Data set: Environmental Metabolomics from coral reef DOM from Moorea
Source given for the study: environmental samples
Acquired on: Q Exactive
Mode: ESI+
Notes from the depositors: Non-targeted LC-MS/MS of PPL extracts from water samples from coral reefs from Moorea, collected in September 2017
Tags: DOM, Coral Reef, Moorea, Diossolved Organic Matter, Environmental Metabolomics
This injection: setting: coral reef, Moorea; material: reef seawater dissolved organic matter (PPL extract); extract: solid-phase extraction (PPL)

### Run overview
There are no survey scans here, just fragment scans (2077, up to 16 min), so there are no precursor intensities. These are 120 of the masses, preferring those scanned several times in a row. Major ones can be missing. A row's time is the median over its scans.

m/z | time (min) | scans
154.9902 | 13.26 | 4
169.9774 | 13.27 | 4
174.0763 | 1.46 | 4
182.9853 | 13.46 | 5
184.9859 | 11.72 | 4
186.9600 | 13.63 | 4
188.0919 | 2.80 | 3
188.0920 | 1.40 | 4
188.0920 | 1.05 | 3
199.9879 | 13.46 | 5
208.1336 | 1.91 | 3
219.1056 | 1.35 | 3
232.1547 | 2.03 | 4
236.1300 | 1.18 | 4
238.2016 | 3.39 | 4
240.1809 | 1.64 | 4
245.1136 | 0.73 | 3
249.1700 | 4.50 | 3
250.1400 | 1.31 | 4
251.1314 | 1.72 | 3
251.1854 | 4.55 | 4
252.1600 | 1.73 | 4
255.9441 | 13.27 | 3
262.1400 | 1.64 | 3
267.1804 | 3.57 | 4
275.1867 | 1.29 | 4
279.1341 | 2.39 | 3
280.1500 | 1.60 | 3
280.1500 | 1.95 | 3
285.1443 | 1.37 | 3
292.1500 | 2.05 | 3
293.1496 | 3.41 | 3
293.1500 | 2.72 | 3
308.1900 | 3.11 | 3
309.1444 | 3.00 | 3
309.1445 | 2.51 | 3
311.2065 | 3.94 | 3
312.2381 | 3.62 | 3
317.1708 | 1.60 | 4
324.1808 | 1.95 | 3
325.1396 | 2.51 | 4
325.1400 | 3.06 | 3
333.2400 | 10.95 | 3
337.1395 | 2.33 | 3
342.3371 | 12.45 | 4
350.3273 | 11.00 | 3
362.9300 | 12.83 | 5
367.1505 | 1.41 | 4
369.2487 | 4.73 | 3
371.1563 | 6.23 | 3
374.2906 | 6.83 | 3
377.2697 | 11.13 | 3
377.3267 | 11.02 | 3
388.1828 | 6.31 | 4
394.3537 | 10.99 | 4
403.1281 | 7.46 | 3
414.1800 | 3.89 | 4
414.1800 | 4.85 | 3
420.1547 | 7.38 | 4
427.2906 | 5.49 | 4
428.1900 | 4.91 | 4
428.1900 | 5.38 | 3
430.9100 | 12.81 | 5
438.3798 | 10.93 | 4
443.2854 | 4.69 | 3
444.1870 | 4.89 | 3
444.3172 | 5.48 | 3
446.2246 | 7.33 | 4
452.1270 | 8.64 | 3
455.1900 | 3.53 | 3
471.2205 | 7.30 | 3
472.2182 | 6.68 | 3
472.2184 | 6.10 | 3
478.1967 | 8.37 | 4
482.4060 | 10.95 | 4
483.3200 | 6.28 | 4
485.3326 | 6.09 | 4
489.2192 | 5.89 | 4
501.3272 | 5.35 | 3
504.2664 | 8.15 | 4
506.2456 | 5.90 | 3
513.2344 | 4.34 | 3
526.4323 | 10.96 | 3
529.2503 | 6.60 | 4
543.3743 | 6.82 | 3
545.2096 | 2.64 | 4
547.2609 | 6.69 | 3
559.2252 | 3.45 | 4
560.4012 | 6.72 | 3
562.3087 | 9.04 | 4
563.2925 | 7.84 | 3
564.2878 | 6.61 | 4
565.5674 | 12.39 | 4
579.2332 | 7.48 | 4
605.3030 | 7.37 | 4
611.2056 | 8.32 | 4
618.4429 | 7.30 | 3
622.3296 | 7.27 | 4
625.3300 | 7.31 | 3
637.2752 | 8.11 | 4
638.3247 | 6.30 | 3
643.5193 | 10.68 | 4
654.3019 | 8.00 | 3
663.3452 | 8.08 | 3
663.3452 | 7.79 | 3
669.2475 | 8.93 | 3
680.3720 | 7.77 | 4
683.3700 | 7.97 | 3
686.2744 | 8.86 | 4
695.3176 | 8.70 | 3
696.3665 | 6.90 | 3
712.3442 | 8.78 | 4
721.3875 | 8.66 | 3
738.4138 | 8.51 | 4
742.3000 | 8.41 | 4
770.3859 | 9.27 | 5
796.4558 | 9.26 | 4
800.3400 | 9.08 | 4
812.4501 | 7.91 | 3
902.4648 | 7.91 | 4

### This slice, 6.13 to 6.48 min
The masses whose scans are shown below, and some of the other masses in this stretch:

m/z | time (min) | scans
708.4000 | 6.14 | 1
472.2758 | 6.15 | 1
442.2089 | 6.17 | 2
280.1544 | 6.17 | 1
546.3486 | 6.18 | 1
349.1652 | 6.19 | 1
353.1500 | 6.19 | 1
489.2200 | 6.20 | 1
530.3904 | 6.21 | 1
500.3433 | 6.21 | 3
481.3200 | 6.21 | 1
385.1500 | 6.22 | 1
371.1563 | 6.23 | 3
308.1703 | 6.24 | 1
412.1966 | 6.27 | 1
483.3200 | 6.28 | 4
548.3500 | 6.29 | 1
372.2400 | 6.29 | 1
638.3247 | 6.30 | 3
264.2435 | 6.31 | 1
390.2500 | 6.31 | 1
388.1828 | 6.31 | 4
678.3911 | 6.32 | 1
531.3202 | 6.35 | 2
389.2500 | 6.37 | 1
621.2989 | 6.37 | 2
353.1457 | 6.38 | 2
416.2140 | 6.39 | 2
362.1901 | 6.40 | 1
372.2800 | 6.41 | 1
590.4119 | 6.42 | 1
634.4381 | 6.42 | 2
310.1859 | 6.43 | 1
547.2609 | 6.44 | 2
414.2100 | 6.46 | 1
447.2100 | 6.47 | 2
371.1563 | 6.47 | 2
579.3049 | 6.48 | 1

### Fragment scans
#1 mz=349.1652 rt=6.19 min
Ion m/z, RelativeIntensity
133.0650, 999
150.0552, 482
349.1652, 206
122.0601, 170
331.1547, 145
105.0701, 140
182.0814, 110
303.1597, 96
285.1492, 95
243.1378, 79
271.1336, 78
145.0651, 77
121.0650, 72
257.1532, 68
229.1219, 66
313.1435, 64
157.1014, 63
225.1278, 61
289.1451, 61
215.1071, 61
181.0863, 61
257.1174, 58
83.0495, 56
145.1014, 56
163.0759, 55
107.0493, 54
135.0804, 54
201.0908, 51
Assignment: C19H25O6+; most likely C19H24O6 as [M+H]+. No structure assigned.
Peak formulas, by exact mass: 349.1652: C19H25O6+ (precursor) | 331.1547: C19H23O5+ (H2O lost) | 313.1435: C19H21O4+ (2 H2O lost) | 303.1597: C18H23O4+ (CH2O2 lost) | 285.1492: C18H21O3+ (CH2O2 + H2O lost) | 271.1336: C17H19O3+ (C2H6O3 lost) | 257.1532: C17H21O2+ (C2H4O4 lost) | 257.1174: C16H17O3+ (C3H8O3 lost) | 243.1378: C16H19O2+ | 229.1219: C15H17O2+ | 225.1278: C16H17O+ | 215.1071: C14H15O2+ | 201.0908: C13H13O2+ | 181.0863: C10H13O3+ | 163.0759: C10H11O2+ | 157.1014: C12H13+ | 145.1014: C11H13+ | 145.0651: C10H9O+ | 135.0804: C9H11O+ | 133.0650: C9H9O+ | 121.0650: C8H9O+ | 107.0493: C7H7O+ | 105.0701: C8H9+ | 83.0495: C5H7O+

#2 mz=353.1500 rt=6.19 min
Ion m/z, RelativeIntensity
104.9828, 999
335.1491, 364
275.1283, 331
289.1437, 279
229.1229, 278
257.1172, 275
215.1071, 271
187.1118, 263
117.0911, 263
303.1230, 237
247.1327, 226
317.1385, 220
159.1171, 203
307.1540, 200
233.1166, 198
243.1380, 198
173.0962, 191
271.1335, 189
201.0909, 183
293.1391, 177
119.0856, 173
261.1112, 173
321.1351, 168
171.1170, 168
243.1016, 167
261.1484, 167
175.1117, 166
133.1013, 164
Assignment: By mass alone: 171.1170 C13H15+, 159.1171 C12H15+, 133.1013 C10H13+, 119.0856 C9H11+, 117.0911 C6H13O2+.

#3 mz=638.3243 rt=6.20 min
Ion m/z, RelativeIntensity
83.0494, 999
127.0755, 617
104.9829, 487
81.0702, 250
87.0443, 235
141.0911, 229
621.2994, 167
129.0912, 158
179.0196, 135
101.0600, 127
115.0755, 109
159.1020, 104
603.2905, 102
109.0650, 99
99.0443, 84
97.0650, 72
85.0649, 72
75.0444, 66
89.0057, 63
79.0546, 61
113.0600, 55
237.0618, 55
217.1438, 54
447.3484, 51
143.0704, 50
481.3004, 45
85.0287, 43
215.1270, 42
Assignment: Tentative formulas, best first: C26H56NO12S2+ 0.10. By mass alone: 159.1020 C8H15O3+, 143.0704 C7H11O3+, 141.0911 C8H13O2+, 129.0912 C7H13O2+, 127.0755 C7H11O2+, 115.0755 C6H11O2+, 113.0600 C6H9O2+, 109.0650 C7H9O+, 101.0600 C5H9O2+, 99.0443 C5H7O2+, 97.0650 C6H9O+, 87.0443 C4H7O2+, 85.0649 C5H9O+, 83.0494 C5H7O+, 81.0702 C6H9+, 79.0546 C6H7+, 75.0444 C3H7O2+.

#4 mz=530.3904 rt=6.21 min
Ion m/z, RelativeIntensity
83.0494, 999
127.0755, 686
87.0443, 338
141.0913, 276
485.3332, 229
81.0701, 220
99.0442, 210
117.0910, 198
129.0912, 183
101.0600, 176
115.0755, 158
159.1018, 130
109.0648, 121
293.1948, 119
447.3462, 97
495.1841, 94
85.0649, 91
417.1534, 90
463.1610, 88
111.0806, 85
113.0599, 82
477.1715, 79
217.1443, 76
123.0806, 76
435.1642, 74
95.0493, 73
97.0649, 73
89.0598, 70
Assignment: C25H56NO10+; most likely C25H52O10 as [M+NH4]+. No structure assigned.
Peak formulas, by exact mass: 485.3332: C23H49O10+ (C2H7N lost) | 217.1443: C11H21O4+ | 159.1018: C8H15O3+ | 141.0913: C8H13O2+ | 129.0912: C7H13O2+ | 127.0755: C7H11O2+ | 123.0806: C8H11O+ | 117.0910: C6H13O2+ | 115.0755: C6H11O2+ | 113.0599: C6H9O2+ | 111.0806: C7H11O+ | 109.0648: C7H9O+ | 101.0600: C5H9O2+ | 99.0442: C5H7O2+ | 97.0649: C6H9O+ | 95.0493: C6H7O+ | 89.0598: C4H9O2+ | 87.0443: C4H7O2+ | 85.0649: C5H9O+ | 83.0494: C5H7O+ | 81.0701: C6H9+

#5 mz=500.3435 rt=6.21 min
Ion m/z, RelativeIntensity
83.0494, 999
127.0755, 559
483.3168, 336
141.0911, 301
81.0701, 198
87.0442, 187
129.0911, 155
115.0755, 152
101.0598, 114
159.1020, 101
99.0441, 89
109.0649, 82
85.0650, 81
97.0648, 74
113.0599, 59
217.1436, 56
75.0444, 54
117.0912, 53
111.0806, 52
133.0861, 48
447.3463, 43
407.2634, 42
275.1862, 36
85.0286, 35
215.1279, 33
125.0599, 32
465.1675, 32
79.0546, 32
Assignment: C23H50NO10+; most likely C23H46O10 as [M+NH4]+. No structure assigned.
Peak formulas, by exact mass: 483.3168: C23H47O10+ (NH3 lost) | 407.2634: C20H39O8+ | 217.1436: C11H21O4+ | 159.1020: C8H15O3+ | 141.0911: C8H13O2+ | 133.0861: C6H13O3+ | 129.0911: C7H13O2+ | 127.0755: C7H11O2+ | 117.0912: C6H13O2+ | 115.0755: C6H11O2+ | 113.0599: C6H9O2+ | 111.0806: C7H11O+ | 109.0649: C7H9O+ | 101.0598: C5H9O2+ | 99.0441: C5H7O2+ | 97.0648: C6H9O+ | 87.0442: C4H7O2+ | 85.0650: C5H9O+ | 83.0494: C5H7O+ | 81.0701: C6H9+ | 75.0444: C3H7O2+

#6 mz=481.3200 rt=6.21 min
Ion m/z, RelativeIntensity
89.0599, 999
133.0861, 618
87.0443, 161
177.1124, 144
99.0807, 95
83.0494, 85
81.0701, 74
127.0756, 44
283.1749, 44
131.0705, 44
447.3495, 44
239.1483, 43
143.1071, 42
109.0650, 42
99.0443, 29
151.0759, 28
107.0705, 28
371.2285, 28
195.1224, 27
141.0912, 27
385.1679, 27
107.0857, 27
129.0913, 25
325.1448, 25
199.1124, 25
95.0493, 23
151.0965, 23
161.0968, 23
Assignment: Tentative formulas, best first: C24H49O7S+ 0.58. If right, neutral C24H48O7S, [M+H]+. Under C24H49O7S+: fragments: 283.1749 C12H27O7+, 239.1483 C10H23O6+, 143.1071 C8H15O2+, 131.0705 C6H11O3+, 127.0756 C7H11O2+, 109.0650 C7H9O+, 99.0807 C6H11O+, 87.0443 C4H7O2+, 83.0494 C5H7O+, 81.0701 C6H9+.

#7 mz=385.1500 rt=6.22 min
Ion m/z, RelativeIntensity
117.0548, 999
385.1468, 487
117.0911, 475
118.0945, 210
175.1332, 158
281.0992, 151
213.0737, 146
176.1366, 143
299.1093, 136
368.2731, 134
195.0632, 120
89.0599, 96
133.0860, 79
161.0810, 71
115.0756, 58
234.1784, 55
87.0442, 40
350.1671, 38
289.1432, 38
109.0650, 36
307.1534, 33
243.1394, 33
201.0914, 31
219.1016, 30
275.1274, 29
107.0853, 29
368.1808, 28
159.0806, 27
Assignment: By mass alone: 161.0810 C7H13O4+, 133.0860 C6H13O3+, 117.0911 C6H13O2+, 117.0548 C5H9O3+, 115.0756 C6H11O2+, 89.0599 C4H9O2+.

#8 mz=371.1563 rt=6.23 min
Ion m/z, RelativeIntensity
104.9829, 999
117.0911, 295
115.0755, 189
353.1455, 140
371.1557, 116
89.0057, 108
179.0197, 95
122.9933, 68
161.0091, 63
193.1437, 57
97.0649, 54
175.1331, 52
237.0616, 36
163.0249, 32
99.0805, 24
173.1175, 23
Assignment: C15H31O6S2+; most likely C15H30O6S2 as [M+H]+. No structure assigned.
Peak formulas, by exact mass: 371.1557: C15H31O6S2+ (precursor) | 353.1455: C15H29O5S2+ (H2O lost) | 193.1437: C9H21O4+ | 179.0197: C6H11O2S2+ | 175.1331: C9H19O3+ | 117.0911: C6H13O2+ | 115.0755: C6H11O2+ | 97.0649: C6H9O+ | 89.0057: C3H5OS+

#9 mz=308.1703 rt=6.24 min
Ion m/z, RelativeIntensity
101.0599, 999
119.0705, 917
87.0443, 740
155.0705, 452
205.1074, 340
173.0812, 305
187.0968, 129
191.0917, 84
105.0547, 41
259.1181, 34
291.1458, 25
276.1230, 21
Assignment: Tentatively COC(=O)CC(C)OC(=O)CC(C)OC(=O)CC(C)O (C13H22O7, [M+NH4]+). Likely class: Carboxylic acids and derivatives.
Peak formulas, by exact mass: 205.1074: C9H17O5+ | 191.0917: C8H15O5+ | 187.0968: C9H15O4+ | 173.0812: C8H13O4+ | 155.0705: C8H11O3+ | 119.0705: C5H11O3+ | 105.0547: C4H9O3+ | 101.0599: C5H9O2+ | 87.0443: C4H7O2+
Candidates for C13H22O7 [M+NH4]+, with the chance of each: COC(=O)CC(C)OC(=O)CC(C)OC(=O)CC(C)O, p=51% | none of these, p=49%

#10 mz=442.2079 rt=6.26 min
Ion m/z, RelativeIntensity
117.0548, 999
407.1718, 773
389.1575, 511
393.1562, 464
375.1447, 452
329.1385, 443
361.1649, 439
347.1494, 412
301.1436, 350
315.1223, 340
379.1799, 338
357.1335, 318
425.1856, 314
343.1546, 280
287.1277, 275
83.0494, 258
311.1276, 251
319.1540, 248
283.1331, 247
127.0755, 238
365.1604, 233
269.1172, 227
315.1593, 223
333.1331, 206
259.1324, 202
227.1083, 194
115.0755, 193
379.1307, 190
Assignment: C21H32NO9+; most likely C21H28O9 as [M+NH4]+. No structure assigned.
Peak formulas, by exact mass: 407.1718: C21H27O8+ (H2O + NH3 lost) | 375.1447: C20H23O7+ | 365.1604: C19H25O7+ (C2H7NO2 lost) | 361.1649: C20H25O6+ | 357.1335: C20H21O6+ | 347.1494: C19H23O6+ | 343.1546: C20H23O5+ | 333.1331: C18H21O6+ | 329.1385: C19H21O5+ | 319.1540: C18H23O5+ | 315.1593: C19H23O4+ | 315.1223: C18H19O5+ | 311.1276: C19H19O4+ | 301.1436: C18H21O4+ | 283.1331: C18H19O3+ | 259.1324: C16H19O3+ | 127.0755: C7H11O2+ | 117.0548: C5H9O3+ | 115.0755: C6H11O2+ | 83.0494: C5H7O+

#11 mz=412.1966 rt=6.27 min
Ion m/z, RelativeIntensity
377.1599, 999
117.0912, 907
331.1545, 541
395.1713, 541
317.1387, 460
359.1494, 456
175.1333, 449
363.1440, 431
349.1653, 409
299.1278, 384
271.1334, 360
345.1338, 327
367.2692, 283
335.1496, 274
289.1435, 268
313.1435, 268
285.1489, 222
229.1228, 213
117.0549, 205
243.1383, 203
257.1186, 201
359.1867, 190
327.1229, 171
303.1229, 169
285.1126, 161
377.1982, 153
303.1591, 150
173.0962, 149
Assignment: C20H30NO8+; most likely C20H26O8 as [M+NH4]+. No structure assigned.
Peak formulas, by exact mass: 395.1713: C20H27O8+ (NH3 lost) | 377.1599: C20H25O7+ (H2O + NH3 lost) | 363.1440: C19H23O7+ | 359.1494: C20H23O6+ (2 H2O + NH3 lost) | 349.1653: C19H25O6+ (CH5NO2 lost) | 345.1338: C19H21O6+ | 335.1496: C18H23O6+ (C2H7NO2 lost) | 331.1545: C19H23O5+ | 327.1229: C19H19O5+ | 317.1387: C18H21O5+ | 313.1435: C19H21O4+ | 303.1591: C18H23O4+ | 303.1229: C17H19O5+ | 299.1278: C18H19O4+ | 289.1435: C17H21O4+ | 285.1489: C18H21O3+ | 285.1126: C17H17O4+ | 271.1334: C17H19O3+ | 243.1383: C16H19O2+ | 229.1228: C15H17O2+ | 175.1333: C9H19O3+ | 173.0962: C12H13O+ | 117.0912: C6H13O2+ | 117.0549: C5H9O3+

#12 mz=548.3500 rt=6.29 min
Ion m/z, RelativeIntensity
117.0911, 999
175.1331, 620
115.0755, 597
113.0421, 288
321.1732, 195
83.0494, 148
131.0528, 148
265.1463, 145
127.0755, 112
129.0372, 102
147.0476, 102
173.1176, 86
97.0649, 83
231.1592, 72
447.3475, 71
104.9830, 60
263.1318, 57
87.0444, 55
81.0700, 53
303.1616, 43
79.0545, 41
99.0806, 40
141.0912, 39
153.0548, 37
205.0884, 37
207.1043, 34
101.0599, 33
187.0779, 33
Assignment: By mass alone: 173.1176 C9H17O3+, 127.0755 C7H11O2+, 117.0911 C6H13O2+, 115.0755 C6H11O2+, 97.0649 C6H9O+, 87.0444 C4H7O2+, 83.0494 C5H7O+, 81.0700 C6H9+.

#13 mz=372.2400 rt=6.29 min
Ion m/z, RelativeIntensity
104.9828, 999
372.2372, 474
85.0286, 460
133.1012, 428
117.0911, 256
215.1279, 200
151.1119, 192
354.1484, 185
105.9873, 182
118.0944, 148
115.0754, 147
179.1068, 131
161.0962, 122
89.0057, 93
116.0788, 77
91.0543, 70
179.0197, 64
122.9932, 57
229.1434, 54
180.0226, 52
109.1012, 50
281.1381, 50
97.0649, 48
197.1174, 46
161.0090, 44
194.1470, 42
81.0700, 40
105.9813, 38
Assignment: Level 3: CAR 12:2;O2 | C19H33NO6 | [M+H]+.
Peak formulas, by exact mass: 372.2372: C19H34NO6+ (precursor) | 229.1434: C12H21O4+ | 215.1279: C11H19O4+ | 197.1174: C11H17O3+ | 179.1068: C11H15O2+ | 161.0962: C11H13O+ | 161.0090: C5H5O6+ | 151.1119: C10H15O+ | 133.1012: C10H13+ | 117.0911: C6H13O2+ | 115.0754: C6H11O2+ | 109.1012: C8H13+ | 104.9828: C2HO5+ | 97.0649: C6H9O+ | 91.0543: C7H7+ | 85.0286: C4H5O2+ | 81.0700: C6H9+

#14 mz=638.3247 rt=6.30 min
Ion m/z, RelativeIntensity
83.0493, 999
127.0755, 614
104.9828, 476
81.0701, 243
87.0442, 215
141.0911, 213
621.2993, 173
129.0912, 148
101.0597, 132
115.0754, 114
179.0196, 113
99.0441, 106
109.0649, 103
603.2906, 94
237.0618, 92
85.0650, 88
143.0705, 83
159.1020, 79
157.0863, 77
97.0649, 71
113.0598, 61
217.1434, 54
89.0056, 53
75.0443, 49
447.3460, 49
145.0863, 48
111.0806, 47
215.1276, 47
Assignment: Neutral losses: NH3 to 621.2993. By mass alone: 159.1020 C8H15O3+, 157.0863 C8H13O3+, 143.0705 C7H11O3+, 141.0911 C8H13O2+, 129.0912 C7H13O2+, 127.0755 C7H11O2+, 115.0754 C6H11O2+, 113.0598 C6H9O2+, 109.0649 C7H9O+, 101.0597 C5H9O2+, 99.0441 C5H7O2+, 97.0649 C6H9O+, 87.0442 C4H7O2+, 85.0650 C5H9O+, 83.0493 C5H7O+, 81.0701 C6H9+.

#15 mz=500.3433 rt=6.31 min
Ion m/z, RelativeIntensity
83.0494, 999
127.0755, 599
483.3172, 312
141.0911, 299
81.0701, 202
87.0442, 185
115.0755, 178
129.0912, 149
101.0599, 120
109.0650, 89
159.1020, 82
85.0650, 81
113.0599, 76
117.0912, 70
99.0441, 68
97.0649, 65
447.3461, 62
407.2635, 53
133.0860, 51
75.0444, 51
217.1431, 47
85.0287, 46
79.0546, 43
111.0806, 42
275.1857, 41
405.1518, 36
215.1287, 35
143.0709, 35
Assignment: C23H50NO10+; most likely C23H46O10 as [M+NH4]+. No structure assigned.
Peak formulas, by exact mass: 483.3172: C23H47O10+ (NH3 lost) | 407.2635: C20H39O8+ | 275.1857: C14H27O5+ | 217.1431: C11H21O4+ | 159.1020: C8H15O3+ | 141.0911: C8H13O2+ | 133.0860: C6H13O3+ | 129.0912: C7H13O2+ | 127.0755: C7H11O2+ | 117.0912: C6H13O2+ | 115.0755: C6H11O2+ | 113.0599: C6H9O2+ | 111.0806: C7H11O+ | 109.0650: C7H9O+ | 101.0599: C5H9O2+ | 99.0441: C5H7O2+ | 97.0649: C6H9O+ | 87.0442: C4H7O2+ | 85.0650: C5H9O+ | 85.0287: C4H5O2+ | 83.0494: C5H7O+ | 81.0701: C6H9+ | 79.0546: C6H7+ | 75.0444: C3H7O2+

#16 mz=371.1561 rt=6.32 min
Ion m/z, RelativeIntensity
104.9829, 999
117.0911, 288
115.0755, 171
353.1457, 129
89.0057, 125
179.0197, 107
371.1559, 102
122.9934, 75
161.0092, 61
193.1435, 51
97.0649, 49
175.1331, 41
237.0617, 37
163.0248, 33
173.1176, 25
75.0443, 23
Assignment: C15H31O6S2+; most likely C15H30O6S2 as [M+H]+. No structure assigned.
Peak formulas, by exact mass: 371.1559: C15H31O6S2+ (precursor) | 353.1457: C15H29O5S2+ (H2O lost) | 193.1435: C9H21O4+ | 179.0197: C6H11O2S2+ | 175.1331: C9H19O3+ | 117.0911: C6H13O2+ | 115.0755: C6H11O2+ | 97.0649: C6H9O+ | 89.0057: C3H5OS+

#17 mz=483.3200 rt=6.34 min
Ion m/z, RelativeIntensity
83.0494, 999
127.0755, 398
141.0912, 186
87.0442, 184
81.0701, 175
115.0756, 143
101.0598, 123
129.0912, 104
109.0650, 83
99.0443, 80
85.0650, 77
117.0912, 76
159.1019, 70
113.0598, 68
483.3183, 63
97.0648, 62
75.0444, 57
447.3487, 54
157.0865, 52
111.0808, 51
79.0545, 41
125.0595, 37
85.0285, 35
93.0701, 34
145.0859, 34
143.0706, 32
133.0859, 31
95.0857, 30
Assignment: Tentative formulas, best first: C22H48N2O7P+ 0.40. By mass alone: 159.1019 C8H15O3+, 157.0865 C8H13O3+, 141.0912 C8H13O2+, 129.0912 C7H13O2+, 127.0755 C7H11O2+, 117.0912 C6H13O2+, 115.0756 C6H11O2+, 113.0598 C6H9O2+, 111.0808 C7H11O+, 109.0650 C7H9O+, 101.0598 C5H9O2+, 99.0443 C5H7O2+, 97.0648 C6H9O+, 87.0442 C4H7O2+, 85.0650 C5H9O+, 83.0494 C5H7O+, 81.0701 C6H9+, 75.0444 C3H7O2+.

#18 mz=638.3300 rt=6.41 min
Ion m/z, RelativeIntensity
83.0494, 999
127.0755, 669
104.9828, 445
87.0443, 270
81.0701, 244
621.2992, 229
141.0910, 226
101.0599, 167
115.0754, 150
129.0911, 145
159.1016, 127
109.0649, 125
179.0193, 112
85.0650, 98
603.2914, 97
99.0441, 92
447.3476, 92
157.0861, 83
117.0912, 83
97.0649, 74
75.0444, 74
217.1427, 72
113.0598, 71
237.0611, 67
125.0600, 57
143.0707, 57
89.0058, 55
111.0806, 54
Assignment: By mass alone: 159.1016 C8H15O3+, 157.0861 C8H13O3+, 143.0707 C7H11O3+, 141.0910 C8H13O2+, 129.0911 C7H13O2+, 127.0755 C7H11O2+, 125.0600 C7H9O2+, 117.0912 C6H13O2+, 115.0754 C6H11O2+, 113.0598 C6H9O2+, 111.0806 C7H11O+, 109.0649 C7H9O+, 101.0599 C5H9O2+, 99.0441 C5H7O2+, 97.0649 C6H9O+, 87.0443 C4H7O2+, 85.0650 C5H9O+, 83.0494 C5H7O+, 81.0701 C6H9+, 75.0444 C3H7O2+.

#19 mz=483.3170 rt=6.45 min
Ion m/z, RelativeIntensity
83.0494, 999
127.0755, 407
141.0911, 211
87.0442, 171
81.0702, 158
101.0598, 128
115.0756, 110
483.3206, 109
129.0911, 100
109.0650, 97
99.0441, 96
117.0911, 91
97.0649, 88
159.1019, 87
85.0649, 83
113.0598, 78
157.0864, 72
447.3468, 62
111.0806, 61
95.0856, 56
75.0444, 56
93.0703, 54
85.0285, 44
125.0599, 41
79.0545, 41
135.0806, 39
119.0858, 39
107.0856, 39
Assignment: Tentative composition C23H47O10+.
Peak formulas, by exact mass: 483.3206: C23H47O10+ (precursor) | 159.1019: C8H15O3+ | 157.0864: C8H13O3+ | 141.0911: C8H13O2+ | 129.0911: C7H13O2+ | 127.0755: C7H11O2+ | 125.0599: C7H9O2+ | 117.0911: C6H13O2+ | 115.0756: C6H11O2+ | 113.0598: C6H9O2+ | 111.0806: C7H11O+ | 109.0650: C7H9O+ | 101.0598: C5H9O2+ | 99.0441: C5H7O2+ | 97.0649: C6H9O+ | 95.0856: C7H11+ | 93.0703: C7H9+ | 87.0442: C4H7O2+ | 85.0649: C5H9O+ | 85.0285: C4H5O2+ | 83.0494: C5H7O+ | 81.0702: C6H9+ | 79.0545: C6H7+ | 75.0444: C3H7O2+

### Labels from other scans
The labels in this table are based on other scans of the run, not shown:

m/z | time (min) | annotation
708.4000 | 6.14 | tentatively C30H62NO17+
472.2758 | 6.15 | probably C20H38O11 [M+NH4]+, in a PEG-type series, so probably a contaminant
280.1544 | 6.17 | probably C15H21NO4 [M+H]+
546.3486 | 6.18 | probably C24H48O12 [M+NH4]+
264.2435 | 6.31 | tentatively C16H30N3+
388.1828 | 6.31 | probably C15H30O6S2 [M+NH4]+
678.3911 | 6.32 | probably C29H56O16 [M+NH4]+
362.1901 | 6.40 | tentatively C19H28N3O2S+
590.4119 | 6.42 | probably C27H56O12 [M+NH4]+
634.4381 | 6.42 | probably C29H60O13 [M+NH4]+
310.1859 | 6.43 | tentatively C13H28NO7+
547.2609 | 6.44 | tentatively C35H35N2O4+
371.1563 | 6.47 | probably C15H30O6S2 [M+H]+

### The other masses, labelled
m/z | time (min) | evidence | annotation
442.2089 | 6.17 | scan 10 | probably C21H28O9 [M+NH4]+
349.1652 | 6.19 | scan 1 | probably C19H24O6 [M+H]+
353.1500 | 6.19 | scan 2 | unassigned
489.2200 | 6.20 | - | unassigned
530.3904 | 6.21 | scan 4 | probably C25H52O10 [M+NH4]+
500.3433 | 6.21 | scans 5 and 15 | probably C23H46O10 [M+NH4]+
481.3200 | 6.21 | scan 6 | unassigned
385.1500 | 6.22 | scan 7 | unassigned
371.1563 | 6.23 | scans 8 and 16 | probably C15H30O6S2 [M+H]+
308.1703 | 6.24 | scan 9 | tentatively COC(=O)CC(C)OC(=O)CC(C)OC(=O)CC(C)O, C13H22O7 [M+NH4]+
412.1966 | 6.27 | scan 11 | probably C20H26O8 [M+NH4]+
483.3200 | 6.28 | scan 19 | tentatively C23H47O10+
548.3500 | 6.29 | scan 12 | unassigned
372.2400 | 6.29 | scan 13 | CAR 12:2;O2, C19H33NO6 [M+H]+
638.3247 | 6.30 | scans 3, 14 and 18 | unassigned
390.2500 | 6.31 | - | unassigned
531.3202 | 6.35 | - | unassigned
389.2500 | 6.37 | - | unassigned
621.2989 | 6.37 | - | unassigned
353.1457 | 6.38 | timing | probably [M+H-H2O]+ of the molecule that gives 388.1828 (C15H30O6S2)
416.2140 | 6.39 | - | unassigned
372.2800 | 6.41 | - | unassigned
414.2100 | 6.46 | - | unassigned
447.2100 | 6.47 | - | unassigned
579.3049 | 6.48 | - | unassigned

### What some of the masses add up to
- At 6.31 min, 2 masses probably come from one molecule, C15H30O6S2: 388.1828 [M+NH4]+ and 353.1457 [M+H-H2O]+.